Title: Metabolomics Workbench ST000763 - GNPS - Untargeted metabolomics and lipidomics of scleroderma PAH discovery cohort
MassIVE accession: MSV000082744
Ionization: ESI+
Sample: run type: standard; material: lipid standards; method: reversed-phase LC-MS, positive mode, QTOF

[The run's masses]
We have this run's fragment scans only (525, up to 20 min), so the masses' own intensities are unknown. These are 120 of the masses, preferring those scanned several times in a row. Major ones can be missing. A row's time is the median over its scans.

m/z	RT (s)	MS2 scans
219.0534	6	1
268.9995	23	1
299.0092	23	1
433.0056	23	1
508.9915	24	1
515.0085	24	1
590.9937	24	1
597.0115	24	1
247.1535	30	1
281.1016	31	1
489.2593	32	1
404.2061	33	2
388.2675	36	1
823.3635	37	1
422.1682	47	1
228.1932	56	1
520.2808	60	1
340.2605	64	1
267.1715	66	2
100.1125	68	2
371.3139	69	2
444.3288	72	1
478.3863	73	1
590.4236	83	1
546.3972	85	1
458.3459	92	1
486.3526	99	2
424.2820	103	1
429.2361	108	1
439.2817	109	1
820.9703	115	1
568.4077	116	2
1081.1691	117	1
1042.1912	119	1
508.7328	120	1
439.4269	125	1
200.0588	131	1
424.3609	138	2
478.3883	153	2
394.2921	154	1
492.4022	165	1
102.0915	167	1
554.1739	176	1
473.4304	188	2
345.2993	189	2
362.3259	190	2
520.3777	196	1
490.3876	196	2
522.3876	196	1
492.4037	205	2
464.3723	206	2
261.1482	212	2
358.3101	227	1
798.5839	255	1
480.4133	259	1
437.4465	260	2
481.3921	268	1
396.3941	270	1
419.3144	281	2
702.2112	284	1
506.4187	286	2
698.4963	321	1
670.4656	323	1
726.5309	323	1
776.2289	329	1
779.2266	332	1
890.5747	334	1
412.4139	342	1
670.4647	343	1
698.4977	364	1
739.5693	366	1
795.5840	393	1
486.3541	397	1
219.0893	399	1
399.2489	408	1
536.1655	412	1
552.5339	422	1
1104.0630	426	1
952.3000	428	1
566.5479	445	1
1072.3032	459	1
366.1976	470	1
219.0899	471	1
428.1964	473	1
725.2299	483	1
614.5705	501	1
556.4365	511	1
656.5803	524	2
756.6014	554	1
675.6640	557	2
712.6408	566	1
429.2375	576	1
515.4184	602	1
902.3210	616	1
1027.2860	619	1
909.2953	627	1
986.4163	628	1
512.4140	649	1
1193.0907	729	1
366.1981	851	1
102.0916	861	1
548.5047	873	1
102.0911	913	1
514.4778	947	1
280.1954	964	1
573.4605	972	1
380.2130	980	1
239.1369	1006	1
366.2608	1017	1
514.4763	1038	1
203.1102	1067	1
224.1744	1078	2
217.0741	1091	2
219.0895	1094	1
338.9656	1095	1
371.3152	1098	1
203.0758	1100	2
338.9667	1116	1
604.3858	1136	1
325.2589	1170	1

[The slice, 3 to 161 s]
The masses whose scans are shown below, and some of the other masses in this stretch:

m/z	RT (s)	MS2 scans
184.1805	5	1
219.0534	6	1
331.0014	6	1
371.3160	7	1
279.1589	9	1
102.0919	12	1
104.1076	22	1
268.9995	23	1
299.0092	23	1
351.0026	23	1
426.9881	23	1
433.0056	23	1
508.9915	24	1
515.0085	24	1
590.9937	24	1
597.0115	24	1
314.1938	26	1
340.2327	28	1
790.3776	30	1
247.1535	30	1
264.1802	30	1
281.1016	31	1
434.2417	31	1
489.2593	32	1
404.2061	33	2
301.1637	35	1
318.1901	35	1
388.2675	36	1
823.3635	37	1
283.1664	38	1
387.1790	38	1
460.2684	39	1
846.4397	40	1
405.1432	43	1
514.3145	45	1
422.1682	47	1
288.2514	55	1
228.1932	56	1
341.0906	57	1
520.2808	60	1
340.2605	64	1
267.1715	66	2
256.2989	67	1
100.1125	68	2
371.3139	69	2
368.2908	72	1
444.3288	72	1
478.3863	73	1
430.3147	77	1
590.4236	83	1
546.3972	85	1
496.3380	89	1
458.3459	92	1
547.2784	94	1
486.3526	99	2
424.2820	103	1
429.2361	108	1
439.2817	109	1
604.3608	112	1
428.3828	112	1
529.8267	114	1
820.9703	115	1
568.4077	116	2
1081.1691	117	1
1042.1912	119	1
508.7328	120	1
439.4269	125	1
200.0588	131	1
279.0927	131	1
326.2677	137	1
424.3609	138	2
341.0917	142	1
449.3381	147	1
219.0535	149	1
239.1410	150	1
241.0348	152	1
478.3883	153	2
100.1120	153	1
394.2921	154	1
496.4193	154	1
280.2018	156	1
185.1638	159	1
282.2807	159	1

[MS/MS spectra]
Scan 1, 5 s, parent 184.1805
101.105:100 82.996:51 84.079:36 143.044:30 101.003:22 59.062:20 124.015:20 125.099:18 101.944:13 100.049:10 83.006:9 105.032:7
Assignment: Fragments with one fitting formula: 59.062 C2H7N2+.

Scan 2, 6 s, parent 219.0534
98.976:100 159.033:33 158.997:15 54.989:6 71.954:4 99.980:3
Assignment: Likely metal adduct ion. Estimated probability 0.60.

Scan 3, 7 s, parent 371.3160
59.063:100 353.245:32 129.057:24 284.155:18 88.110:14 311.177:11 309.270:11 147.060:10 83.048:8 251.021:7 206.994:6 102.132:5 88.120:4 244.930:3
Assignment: Best ion formula, uncertain: C22H43O4+. This spectrum alone may not be enough to confirm it.

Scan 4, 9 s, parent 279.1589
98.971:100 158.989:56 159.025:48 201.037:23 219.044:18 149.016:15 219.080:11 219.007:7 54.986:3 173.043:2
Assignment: Reads as calcium adduct ion (CaC10H27N2O4+). A better scan would help confirm this. Estimated probability 0.72.

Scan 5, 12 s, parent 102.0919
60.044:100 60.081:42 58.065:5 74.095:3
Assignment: Best ion formula, uncertain: C5H12NO+. Estimated probability 0.80.
Peak assignments: m/z 60.081 C3H10N+ (loss of C2H2O) | m/z 60.044 C2H6NO+ (loss of C3H6) | m/z 58.065 C3H8N+ (loss of C2H4O)

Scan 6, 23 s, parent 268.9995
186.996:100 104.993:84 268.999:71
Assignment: Reads as salt cluster ion (C6H9O6Na4+). Estimated probability 0.97.

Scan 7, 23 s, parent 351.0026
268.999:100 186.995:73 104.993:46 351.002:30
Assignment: Reads as salt cluster ion (C8H12O8Na5+). Estimated probability 0.88.

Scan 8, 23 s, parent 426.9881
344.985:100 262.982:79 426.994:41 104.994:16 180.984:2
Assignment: Likely inorganic or metal-containing ion. Estimated probability 0.80.

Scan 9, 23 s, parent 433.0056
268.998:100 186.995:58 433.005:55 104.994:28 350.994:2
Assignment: Reads as salt cluster ion (C10H15O10Na6+). Estimated probability 0.83.

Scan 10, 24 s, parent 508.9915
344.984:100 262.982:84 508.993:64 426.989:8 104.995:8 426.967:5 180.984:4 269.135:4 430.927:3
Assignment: Likely inorganic or metal-containing ion. Estimated probability 0.80.

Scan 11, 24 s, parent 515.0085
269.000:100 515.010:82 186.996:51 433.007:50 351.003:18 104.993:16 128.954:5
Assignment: Reads as salt cluster ion (C12H18O12Na7+). Estimated probability 0.92.

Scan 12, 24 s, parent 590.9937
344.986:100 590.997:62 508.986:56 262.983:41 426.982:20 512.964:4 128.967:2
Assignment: Likely inorganic or metal-containing ion. Estimated probability 0.80.

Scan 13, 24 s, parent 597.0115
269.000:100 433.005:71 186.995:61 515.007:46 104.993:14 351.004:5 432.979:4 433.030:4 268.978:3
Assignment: Reads as salt cluster ion (C14H21O14Na8+). Estimated probability 0.87.

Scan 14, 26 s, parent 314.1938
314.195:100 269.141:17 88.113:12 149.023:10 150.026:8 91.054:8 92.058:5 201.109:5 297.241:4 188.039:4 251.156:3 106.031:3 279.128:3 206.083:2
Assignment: Fragments with one fitting formula: 91.054 C7H7+, 88.113 C5H14N+. Often a marker: 91.054 (benzyl or tropylium); isomers are possible.

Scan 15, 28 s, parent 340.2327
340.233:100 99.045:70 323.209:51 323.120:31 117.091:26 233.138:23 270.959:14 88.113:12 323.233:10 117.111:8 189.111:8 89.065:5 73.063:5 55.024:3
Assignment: C15H34NO7+; most likely C15H30O7 as [M+NH4]+. No structure assigned. Estimated probability 0.83. Likely class: Carboxylic acids and derivatives. A better scan would help confirm this.
Peak assignments: m/z 340.233 C15H34NO7+ (precursor) | m/z 323.209 C15H31O7+ (loss of NH3) | m/z 117.091 C6H13O2+ | m/z 99.045 C5H7O2+
Possible structures for C15H30O7 [M+NH4]+ (probability): CCOCCOCCOCCC(=O)OCCOCCOCC (in silico) (16%) | not listed (84%)

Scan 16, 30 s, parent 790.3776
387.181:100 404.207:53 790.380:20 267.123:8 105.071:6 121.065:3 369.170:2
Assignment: C44H56NO12+; most likely C22H26O6 as [2M+NH4]+. No structure assigned. This ion alone may not settle the call. Estimated probability 0.74.
Peak assignments: m/z 790.380 C44H56NO12+ (precursor) | m/z 404.207 C22H30NO6+ | m/z 387.181 C22H27O6+ | m/z 267.123 C14H19O5+ | m/z 105.071 C8H9+

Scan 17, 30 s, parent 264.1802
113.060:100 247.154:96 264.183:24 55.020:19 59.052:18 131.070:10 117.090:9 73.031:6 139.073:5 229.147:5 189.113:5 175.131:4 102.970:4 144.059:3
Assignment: C12H26NO5+; most likely C12H22O5 as [M+NH4]+. No structure assigned. Estimated probability 0.74.
Peak assignments: m/z 264.183 C12H26NO5+ (precursor) | m/z 247.154 C12H23O5+ (loss of NH3) | m/z 189.113 C9H17O4+ (loss of C3H9NO) | m/z 131.070 C6H11O3+ | m/z 117.090 C6H13O2+ | m/z 113.060 C6H9O2+

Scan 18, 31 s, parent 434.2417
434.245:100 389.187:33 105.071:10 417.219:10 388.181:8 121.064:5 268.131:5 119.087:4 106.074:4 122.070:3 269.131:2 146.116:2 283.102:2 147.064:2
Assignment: Best ion formula, uncertain: C26H32N3O3+. Estimated probability 0.78.
Peak assignments: m/z 434.245 C26H32N3O3+ (precursor) | m/z 417.219 C26H29N2O3+ (loss of NH3) | m/z 389.187 C24H25N2O3+ (loss of C2H7N) | m/z 122.070 C6H8N3+ | m/z 121.064 C8H9O+ | m/z 105.071 C8H9+

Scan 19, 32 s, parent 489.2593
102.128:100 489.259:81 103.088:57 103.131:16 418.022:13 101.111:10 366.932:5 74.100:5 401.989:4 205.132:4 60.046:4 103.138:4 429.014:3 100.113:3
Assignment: Fragments with one fitting formula: 103.088 C4H11N2O+, 102.128 C6H16N+.

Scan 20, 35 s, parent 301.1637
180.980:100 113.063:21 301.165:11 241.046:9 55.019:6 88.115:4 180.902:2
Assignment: Best ion formula, uncertain: C15H25O6+. A better scan would help confirm this. Some main peaks are unassigned, so the spectrum may be mixed.

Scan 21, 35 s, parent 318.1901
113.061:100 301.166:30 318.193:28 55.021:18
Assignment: Mass differences fit NH3 to 301.166. Candidate ion formulas, none certain: C15H28NO6+, score 0.90. Under C15H28NO6+: assigned product ions: 301.166 C15H25O6+, 113.061 C6H9O2+.

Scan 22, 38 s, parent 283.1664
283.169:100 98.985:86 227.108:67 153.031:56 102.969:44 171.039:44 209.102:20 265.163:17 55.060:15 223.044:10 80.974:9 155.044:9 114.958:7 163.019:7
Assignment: Best ion formula, uncertain: C17H24NaO2+. This ion alone may not settle the call.

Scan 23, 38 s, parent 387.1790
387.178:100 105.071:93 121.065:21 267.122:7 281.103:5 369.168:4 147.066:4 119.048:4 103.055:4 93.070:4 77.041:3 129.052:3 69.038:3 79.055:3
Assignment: C22H27O6+; most likely C22H26O6 as [M+H]+. No structure assigned. Estimated probability 0.89.
Peak assignments: m/z 387.178 C22H27O6+ (precursor) | m/z 369.168 C22H25O5+ (loss of H2O) | m/z 281.103 C14H17O6+ | m/z 267.122 C14H19O5+ | m/z 147.066 C6H11O4+ | m/z 121.065 C8H9O+ | m/z 119.048 C8H7O+ | m/z 105.071 C8H9+
Possible structures for C22H26O6 [M+H]+ (probability): Cc1ccc(C2OC3COC(c4ccc(C)cc4)OC3C(C(O)CO)O2)cc1 (51%) | Cc1ccc(C2OCC(C3OC(c4ccc(C)cc4)OC3C(O)CO)O2)cc1 (5%) | Cc1ccc(C2OCC(C(O)C(O)C3COC(c4ccc(C)cc4)O3)O2)cc1 (4%) | not listed (40%)

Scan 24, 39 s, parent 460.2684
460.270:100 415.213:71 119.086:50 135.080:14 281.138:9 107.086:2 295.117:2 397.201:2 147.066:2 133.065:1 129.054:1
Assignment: Best ion formula, uncertain: C26H38NO6+. Estimated probability 0.59.
Peak assignments: m/z 460.270 C26H38NO6+ (precursor) | m/z 415.213 C24H31O6+ (loss of C2H7N) | m/z 281.138 C15H21O5+ | m/z 135.080 C9H11O+ | m/z 119.086 C9H11+

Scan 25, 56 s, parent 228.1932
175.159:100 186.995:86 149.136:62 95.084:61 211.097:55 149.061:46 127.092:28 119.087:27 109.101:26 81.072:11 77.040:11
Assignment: Best ion formula, uncertain: C13H26NO2+. A better scan would help confirm this. Some main peaks are unassigned, so the spectrum may be mixed.

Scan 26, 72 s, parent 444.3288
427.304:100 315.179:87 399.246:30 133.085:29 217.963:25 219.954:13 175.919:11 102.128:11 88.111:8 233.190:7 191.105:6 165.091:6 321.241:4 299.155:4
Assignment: Likely CC(C)(C)CC(C)(C)c1ccc(OCCOCCOCCOCCOCCO)cc1 (C24H42O6, [M+NH4]+). Estimated probability 0.70. Likely class: Benzene and substituted derivatives.
Peak assignments: m/z 427.304 C24H43O6+ (loss of NH3) | m/z 315.179 C16H27O6+ (piece *c1ccc(OCCOCCOCCOCCOCCO)cc1) | m/z 233.190 C16H25O+ (piece *CCOc1ccc(C(C)(C)CC(C)(C)C)cc1) | m/z 165.091 C10H13O2+
Possible structures for C24H42O6 [M+NH4]+ (probability): CC(C)(C)CC(C)(C)c1ccc(OCCOCCOCCOCCOCCO)cc1 (70%) | CCCCCC(C)(C)c1ccc(OCCOCCOCCOCCOCCO)cc1 (3%) | not listed (27%)

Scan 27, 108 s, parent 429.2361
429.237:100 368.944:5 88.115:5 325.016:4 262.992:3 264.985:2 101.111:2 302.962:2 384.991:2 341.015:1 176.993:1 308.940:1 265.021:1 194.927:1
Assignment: Unassigned.

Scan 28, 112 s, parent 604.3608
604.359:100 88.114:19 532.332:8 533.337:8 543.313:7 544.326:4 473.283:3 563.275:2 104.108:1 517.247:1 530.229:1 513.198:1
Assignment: Fragments with one fitting formula: 104.108 C5H14NO+, 88.114 C5H14N+.

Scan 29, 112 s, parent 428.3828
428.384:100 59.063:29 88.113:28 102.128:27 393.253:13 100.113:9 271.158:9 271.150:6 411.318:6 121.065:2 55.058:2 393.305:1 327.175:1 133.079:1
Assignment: Best ion formula, uncertain: C24H50N3O3+. This ion alone may not settle the call. Estimated probability 0.63.
Peak assignments: m/z 428.384 C24H50N3O3+ (precursor) | m/z 121.065 C8H9O+ | m/z 102.128 C6H16N+ | m/z 100.113 C6H14N+ | m/z 88.113 C5H14N+

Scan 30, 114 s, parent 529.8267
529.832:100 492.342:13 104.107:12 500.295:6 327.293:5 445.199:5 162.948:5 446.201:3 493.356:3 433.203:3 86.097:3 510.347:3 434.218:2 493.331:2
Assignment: Fragments with one fitting formula: 104.107 C5H14NO+, 86.097 C5H12N+. Often a marker: 104.107 (choline); isomers are possible.

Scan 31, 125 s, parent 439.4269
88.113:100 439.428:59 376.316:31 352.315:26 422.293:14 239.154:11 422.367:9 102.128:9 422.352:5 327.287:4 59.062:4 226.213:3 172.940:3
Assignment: Fragments with one fitting formula: 102.128 C6H16N+, 88.113 C5H14N+.

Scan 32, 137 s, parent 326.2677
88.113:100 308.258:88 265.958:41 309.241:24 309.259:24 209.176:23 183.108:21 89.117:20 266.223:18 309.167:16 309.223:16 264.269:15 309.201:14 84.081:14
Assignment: Mass differences fit NH3 to 309.241, H2O to 308.258. Fragments with one fitting formula: 88.113 C5H14N+, 84.081 C5H10N+.

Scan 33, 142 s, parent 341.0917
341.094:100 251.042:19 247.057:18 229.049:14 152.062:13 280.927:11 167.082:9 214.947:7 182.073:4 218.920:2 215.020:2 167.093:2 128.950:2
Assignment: Candidate ion formulas, none certain: C13H17N4O5S+, score 0.09.

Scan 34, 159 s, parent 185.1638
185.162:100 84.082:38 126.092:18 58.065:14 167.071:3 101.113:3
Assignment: Mass differences fit C3H9N to 126.092. Candidate ion formulas, none certain: C10H21N2O+, score 0.52. If right, neutral C10H20N2O, [M+H]+. Under C10H21N2O+: peaks explained: 126.092 C7H12NO+, 84.082 C5H10N+, 58.065 C3H8N+.

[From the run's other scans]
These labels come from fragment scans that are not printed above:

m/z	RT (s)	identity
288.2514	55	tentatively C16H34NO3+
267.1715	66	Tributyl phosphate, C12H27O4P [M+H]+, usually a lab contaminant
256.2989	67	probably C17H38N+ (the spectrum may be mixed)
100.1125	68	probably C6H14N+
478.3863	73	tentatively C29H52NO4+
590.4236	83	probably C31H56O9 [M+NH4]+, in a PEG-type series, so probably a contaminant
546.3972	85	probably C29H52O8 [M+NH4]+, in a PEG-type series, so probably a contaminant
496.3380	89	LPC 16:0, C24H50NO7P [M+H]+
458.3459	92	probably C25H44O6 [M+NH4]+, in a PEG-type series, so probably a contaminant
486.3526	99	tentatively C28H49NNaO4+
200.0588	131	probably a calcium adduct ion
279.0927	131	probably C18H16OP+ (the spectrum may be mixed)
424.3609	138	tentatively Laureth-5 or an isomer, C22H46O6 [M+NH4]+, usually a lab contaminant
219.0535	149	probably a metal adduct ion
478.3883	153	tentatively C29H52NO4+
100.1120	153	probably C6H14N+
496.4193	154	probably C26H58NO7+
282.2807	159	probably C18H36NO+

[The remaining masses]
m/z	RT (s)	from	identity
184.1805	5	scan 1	unknown
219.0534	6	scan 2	probably a metal adduct ion
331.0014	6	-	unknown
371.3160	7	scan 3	tentatively C22H43O4+
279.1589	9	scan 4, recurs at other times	probably a calcium adduct ion (perhaps background, or a peak's tail)
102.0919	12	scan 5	tentatively C5H12NO+
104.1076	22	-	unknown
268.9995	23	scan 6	probably a salt cluster ion
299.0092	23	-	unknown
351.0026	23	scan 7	probably a salt cluster ion
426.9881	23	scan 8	probably an inorganic or metal-containing ion
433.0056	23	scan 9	probably a salt cluster ion
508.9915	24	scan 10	probably an inorganic or metal-containing ion
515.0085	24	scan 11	probably a salt cluster ion
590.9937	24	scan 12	probably an inorganic or metal-containing ion
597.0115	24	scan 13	probably a salt cluster ion
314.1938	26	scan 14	unknown
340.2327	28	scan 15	probably C15H30O7 [M+NH4]+
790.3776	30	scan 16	probably C22H26O6 [2M+NH4]+
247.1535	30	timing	probably [M+H]+ of the molecule that gives 264.1802 (C12H22O5)
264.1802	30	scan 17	probably C12H22O5 [M+NH4]+
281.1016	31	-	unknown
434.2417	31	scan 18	tentatively C26H32N3O3+
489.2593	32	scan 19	unknown
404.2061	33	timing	probably [M+NH4]+ of the molecule that gives 387.1790 (C22H26O6)
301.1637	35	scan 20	tentatively C15H25O6+ (the spectrum may be mixed)
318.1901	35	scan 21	unknown
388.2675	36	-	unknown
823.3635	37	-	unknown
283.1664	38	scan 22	tentatively C17H24NaO2+
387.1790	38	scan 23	probably C22H26O6 [M+H]+
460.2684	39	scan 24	tentatively C26H38NO6+
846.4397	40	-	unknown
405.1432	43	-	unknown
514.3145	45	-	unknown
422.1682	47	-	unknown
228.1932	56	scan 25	tentatively C13H26NO2+ (the spectrum may be mixed)
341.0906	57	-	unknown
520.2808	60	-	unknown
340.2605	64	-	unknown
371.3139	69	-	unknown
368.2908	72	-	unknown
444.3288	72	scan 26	likely CC(C)(C)CC(C)(C)c1ccc(OCCOCCOCCOCCOCCO)cc1, C24H42O6 [M+NH4]+, usually a lab contaminant
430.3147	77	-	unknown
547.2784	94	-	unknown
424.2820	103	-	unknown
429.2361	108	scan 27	unknown
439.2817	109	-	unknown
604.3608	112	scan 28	unknown
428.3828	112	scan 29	tentatively C24H50N3O3+
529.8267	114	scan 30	unknown
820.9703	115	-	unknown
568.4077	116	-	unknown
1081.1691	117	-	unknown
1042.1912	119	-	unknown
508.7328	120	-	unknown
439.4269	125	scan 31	unknown
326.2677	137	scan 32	unknown
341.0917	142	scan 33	unknown
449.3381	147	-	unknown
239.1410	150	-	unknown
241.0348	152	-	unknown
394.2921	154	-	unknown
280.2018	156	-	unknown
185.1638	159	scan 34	unknown

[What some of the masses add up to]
- At 30 s, 2 masses probably come from one molecule, C12H22O5: 264.1802 [M+NH4]+ and 247.1535 [M+H]+.
- At 38 s, 2 masses probably come from one molecule, C22H26O6: 387.1790 [M+H]+ and 404.2061 [M+NH4]+.